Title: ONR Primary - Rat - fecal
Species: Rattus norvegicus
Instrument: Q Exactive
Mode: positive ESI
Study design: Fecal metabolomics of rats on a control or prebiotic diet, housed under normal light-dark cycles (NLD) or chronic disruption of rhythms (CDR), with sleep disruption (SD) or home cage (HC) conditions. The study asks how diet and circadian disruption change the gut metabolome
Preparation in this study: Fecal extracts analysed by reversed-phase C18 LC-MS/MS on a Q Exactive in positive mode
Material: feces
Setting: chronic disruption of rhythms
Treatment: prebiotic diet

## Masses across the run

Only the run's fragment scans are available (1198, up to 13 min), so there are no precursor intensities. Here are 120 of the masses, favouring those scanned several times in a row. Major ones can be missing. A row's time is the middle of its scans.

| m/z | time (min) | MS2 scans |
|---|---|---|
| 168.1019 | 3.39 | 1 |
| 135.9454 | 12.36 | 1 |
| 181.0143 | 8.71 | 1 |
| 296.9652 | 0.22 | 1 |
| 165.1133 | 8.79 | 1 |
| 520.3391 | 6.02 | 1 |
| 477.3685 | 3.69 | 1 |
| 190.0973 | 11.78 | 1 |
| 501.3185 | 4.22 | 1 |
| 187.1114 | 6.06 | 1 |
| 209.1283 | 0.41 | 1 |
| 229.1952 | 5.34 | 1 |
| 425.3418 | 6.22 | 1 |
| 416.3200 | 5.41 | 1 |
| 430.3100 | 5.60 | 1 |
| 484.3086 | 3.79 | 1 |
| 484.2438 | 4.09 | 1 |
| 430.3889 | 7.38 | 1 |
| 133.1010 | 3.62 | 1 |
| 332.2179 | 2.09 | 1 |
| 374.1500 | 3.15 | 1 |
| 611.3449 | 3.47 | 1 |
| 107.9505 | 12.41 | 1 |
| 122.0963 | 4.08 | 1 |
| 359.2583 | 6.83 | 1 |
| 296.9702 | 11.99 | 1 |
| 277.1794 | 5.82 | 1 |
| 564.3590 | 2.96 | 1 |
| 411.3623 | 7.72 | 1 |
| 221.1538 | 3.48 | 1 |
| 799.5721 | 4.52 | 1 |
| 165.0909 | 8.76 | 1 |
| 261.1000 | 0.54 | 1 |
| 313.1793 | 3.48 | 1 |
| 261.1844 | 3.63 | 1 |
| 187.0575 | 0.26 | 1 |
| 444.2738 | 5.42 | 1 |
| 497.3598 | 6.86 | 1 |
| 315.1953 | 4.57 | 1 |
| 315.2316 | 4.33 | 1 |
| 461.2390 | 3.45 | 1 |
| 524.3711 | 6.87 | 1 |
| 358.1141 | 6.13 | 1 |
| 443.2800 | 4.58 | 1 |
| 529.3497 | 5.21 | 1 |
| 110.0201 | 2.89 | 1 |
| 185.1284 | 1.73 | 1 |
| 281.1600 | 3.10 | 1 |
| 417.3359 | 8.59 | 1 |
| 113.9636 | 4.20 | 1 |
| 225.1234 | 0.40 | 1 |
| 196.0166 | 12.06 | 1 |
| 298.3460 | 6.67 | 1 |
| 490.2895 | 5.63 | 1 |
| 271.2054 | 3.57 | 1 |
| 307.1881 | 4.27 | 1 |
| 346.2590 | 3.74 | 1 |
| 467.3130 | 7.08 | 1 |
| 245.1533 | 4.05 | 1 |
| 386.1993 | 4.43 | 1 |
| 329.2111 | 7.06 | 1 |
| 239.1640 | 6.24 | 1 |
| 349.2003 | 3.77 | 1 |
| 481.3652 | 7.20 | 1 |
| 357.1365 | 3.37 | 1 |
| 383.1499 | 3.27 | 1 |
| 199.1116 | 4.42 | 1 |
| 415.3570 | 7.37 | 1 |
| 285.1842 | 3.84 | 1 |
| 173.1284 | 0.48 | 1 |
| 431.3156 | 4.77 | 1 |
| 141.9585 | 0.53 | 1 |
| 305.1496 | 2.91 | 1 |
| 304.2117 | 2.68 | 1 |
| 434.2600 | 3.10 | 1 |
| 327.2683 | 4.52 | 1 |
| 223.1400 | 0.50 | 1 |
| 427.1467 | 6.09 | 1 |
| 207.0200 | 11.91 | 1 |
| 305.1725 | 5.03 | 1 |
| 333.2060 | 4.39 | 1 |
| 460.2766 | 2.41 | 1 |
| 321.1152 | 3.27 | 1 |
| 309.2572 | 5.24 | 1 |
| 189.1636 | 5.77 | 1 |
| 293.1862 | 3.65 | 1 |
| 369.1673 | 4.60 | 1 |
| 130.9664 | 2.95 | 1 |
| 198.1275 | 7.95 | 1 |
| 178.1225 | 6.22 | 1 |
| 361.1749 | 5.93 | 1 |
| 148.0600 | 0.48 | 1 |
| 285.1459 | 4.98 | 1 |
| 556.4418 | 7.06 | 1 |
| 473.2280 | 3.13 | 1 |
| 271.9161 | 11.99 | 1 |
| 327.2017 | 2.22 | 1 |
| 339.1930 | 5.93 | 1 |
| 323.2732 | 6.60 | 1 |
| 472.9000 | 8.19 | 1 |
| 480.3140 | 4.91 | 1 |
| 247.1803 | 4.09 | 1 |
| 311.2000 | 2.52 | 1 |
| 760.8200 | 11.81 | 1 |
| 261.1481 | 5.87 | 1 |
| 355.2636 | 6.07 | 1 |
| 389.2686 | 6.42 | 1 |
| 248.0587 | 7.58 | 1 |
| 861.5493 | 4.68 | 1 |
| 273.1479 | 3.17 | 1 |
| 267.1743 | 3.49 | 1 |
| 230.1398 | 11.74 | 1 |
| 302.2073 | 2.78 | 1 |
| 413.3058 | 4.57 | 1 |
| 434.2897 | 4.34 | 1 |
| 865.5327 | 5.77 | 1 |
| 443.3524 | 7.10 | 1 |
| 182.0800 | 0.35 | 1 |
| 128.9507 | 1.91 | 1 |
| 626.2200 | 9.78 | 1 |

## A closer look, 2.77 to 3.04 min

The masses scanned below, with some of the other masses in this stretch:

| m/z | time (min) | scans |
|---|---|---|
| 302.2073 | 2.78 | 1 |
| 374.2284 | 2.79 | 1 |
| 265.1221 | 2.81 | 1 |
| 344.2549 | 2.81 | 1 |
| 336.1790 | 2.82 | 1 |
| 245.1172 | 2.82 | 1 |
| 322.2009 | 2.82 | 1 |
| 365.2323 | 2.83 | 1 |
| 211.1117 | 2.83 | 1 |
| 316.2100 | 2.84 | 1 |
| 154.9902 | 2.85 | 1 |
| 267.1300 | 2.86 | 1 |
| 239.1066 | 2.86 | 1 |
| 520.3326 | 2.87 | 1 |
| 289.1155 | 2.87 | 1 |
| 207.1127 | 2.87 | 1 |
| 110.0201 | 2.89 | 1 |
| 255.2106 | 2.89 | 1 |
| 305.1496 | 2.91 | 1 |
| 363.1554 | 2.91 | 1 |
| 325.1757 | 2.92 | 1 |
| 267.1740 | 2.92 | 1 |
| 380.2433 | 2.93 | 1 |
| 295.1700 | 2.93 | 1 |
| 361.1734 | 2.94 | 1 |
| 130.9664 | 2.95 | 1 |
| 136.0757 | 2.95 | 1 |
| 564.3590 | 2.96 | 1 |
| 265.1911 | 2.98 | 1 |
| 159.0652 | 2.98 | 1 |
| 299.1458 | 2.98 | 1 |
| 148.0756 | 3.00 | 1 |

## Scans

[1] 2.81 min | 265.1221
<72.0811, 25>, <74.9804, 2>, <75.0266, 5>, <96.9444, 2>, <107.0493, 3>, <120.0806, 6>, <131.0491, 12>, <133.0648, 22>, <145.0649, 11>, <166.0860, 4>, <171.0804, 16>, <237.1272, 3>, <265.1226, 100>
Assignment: Possibly a dimer of the ion at 133.0648. Precursor loses CO to 237.1272. By mass alone: 120.0806 C8H10N+, 107.0493 C7H7O+, 72.0811 C4H10N+. Possible markers: 120.0806 (phenylalanine immonium).

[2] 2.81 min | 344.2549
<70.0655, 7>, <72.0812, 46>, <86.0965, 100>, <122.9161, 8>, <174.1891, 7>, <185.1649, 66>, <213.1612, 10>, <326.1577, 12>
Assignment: Ion C17H34N3O4+, likely [M+H]+ of C17H33N3O4; structure open. (p = 0.97). Class: Polypeptides.
Fragment ions: 70.0655: C4H8N+ | 72.0812: C4H10N+ | 86.0965: C5H12N+ | 185.1649: C10H21N2O+
Chance of each structure for C17H33N3O4 [M+H]+: Val-Ile-Ile, CCC(C)C(NC(=O)C(NC(=O)C(N)C(C)C)C(C)CC)C(=O)O 0.06 | Val-Ile-Leu, CCC(C)C(NC(=O)C(N)C(C)C)C(=O)NC(CC(C)C)C(=O)O 0.04 | Val-Leu-Ile, CCC(C)C(NC(=O)C(CC(C)C)NC(=O)C(N)C(C)C)C(=O)O 0.03 | none of these 0.87

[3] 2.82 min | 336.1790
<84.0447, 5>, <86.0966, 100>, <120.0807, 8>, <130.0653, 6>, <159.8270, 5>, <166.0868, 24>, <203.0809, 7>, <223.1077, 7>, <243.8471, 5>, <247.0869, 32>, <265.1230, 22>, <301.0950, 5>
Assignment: By mass alone: 166.0868 C9H12NO2+, 130.0653 C9H8N+, 120.0807 C8H10N+, 86.0966 C5H12N+. Possible markers: 86.0966 (leucine or isoleucine immonium).

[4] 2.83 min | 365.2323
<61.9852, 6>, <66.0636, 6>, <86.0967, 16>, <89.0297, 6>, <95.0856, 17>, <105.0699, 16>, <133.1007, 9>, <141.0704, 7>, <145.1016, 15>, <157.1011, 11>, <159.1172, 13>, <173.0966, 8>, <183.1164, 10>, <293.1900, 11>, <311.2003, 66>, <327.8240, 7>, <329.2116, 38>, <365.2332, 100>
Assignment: Precursor loses 2 H2O to 329.2116, 3 H2O to 311.2003. By mass alone: 159.1172 C12H15+, 157.1011 C12H13+, 145.1016 C11H13+, 141.0704 C11H9+, 133.1007 C10H13+, 105.0699 C8H9+, 95.0856 C7H11+, 86.0967 C5H12N+. Possible markers: 86.0967 (leucine or isoleucine immonium).

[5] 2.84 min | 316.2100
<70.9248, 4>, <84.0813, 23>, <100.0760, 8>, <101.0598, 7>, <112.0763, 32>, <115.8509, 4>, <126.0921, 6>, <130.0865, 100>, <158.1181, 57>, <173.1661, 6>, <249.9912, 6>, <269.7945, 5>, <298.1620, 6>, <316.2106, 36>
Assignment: Tentative composition C16H30NO5+. (p = 0.82).
Fragment ions: 84.0813: C5H10N+ | 100.0760: C5H10NO+ | 101.0598: C5H9O2+ | 112.0763: C6H10NO+ | 126.0921: C7H12NO+ | 130.0865: C6H12NO2+ | 158.1181: C8H16NO2+ | 316.2106: precursor

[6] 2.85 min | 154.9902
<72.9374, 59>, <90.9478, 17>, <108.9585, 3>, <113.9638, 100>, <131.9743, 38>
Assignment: Likely inorganic or metal-containing ion. (p = 0.80)

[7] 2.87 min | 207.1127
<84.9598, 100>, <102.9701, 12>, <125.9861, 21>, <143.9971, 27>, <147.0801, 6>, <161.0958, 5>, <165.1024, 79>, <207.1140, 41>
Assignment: Likely calcium adduct ion: CaC5H19N4O2+. (p = 0.59)

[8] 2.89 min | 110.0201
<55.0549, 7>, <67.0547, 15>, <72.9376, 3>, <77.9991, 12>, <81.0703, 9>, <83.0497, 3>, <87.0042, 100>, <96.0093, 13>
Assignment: Likely inorganic or metal-containing ion. This scan alone may not settle the call. (p = 0.90)

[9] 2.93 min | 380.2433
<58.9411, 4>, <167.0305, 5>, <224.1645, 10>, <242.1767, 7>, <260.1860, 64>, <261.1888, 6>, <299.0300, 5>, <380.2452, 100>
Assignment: Tentative composition C21H34NO5+. This scan alone may not settle the call. (p = 0.73).
Fragment ions: 224.1645: C13H22NO2+ | 260.1860: C13H26NO4+ | 380.2452: precursor
Chance of each structure for C21H30O5 [M+NH4]+: Hydrocortisone, CC12CCC(=O)C=C1CCC1C2C(O)CC2(C)C1CCC2(O)C(=O)CO 0.13 | none of these 0.87

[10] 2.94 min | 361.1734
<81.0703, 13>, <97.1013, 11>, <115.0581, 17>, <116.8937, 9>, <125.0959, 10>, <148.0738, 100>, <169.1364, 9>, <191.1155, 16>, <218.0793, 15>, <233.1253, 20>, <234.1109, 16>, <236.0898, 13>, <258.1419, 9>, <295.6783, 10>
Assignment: Formula candidates: C17H26N2NaO5+, score 0.08. By mass alone: 97.1013 C7H13+, 81.0703 C6H9+.

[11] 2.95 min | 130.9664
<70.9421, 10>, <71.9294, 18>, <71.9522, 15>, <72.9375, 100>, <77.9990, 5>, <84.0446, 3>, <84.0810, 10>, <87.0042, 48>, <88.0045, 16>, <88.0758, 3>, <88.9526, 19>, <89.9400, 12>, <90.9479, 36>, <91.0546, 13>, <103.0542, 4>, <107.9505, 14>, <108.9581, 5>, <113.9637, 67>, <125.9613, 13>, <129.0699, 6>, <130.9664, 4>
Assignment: Likely inorganic or metal-containing ion. (p = 0.80)

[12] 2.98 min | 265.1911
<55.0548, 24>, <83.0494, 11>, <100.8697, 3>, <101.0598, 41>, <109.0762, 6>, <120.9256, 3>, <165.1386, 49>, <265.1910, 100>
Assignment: Tentative composition C15H25N2O2+. (p = 0.63).
Fragment ions: 55.0548: C4H7+ | 83.0494: C5H7O+ | 101.0598: C5H9O2+ | 109.0762: C6H9N2+ | 165.1386: C10H17N2+ | 265.1910: precursor

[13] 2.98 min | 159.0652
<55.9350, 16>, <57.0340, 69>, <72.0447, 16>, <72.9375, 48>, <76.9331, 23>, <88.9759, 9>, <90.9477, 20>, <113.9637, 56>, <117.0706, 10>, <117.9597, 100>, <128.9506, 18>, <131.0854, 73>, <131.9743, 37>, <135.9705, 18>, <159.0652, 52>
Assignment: Tentative composition C7H11O4+. This scan alone may not settle the call.

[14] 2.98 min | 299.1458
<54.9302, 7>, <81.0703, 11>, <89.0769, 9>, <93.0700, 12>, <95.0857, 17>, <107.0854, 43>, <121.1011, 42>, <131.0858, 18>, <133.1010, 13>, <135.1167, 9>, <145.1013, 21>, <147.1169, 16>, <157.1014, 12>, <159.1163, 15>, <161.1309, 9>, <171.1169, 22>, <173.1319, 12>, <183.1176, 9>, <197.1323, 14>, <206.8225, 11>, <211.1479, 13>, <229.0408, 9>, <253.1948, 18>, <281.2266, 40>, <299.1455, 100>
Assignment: By mass alone: 173.1319 C13H17+, 171.1169 C13H15+, 159.1163 C12H15+, 157.1014 C12H13+, 147.1169 C11H15+, 145.1013 C11H13+, 135.1167 C10H15+, 133.1010 C10H13+, 131.0858 C10H11+, 121.1011 C9H13+, 107.0854 C8H11+, 95.0857 C7H11+, 93.0700 C7H9+, 81.0703 C6H9+.

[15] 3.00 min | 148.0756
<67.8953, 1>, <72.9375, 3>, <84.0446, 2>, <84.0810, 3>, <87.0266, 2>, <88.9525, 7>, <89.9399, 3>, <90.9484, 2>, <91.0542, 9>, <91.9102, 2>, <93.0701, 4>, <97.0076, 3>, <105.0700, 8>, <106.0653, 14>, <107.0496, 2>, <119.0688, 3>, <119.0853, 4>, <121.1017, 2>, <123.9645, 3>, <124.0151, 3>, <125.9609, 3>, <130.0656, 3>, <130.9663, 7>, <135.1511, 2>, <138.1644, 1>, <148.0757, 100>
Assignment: Ion formula C9H10NO+; adduct and structure open.

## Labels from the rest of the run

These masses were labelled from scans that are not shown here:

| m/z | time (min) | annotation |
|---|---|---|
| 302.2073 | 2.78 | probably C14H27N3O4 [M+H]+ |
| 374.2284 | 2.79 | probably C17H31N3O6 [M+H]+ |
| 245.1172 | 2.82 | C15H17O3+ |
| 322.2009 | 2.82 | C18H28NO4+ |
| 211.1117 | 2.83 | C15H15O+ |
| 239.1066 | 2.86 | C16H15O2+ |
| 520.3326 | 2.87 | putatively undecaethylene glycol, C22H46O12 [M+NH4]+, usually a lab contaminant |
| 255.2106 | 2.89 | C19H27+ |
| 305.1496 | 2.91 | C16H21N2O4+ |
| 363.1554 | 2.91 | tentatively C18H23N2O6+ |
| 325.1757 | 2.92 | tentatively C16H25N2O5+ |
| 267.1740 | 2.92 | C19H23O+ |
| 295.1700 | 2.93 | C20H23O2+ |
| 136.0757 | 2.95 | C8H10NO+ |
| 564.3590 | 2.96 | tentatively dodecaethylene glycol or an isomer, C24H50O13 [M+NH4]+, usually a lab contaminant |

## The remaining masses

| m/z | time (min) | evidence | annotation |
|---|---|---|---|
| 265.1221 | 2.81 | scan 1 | not assigned |
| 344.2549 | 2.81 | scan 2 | probably C17H33N3O4 [M+H]+ |
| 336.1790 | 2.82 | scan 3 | not assigned |
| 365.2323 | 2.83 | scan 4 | not assigned |
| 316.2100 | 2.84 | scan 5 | tentatively C16H30NO5+ |
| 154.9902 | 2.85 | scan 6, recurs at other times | probably an inorganic or metal-containing ion (perhaps background, or a peak's tail) |
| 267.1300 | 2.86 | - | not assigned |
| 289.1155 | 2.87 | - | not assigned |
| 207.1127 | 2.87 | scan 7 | probably a calcium adduct ion |
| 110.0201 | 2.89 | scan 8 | probably an inorganic or metal-containing ion |
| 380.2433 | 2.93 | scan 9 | tentatively C21H34NO5+ |
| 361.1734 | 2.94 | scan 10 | not assigned |
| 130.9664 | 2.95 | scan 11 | probably an inorganic or metal-containing ion |
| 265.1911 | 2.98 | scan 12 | tentatively C15H25N2O2+ |
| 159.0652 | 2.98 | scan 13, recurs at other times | tentatively C7H11O4+ (perhaps background, or a peak's tail) |
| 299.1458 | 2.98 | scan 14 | not assigned |
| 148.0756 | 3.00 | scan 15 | probably C9H10NO+ |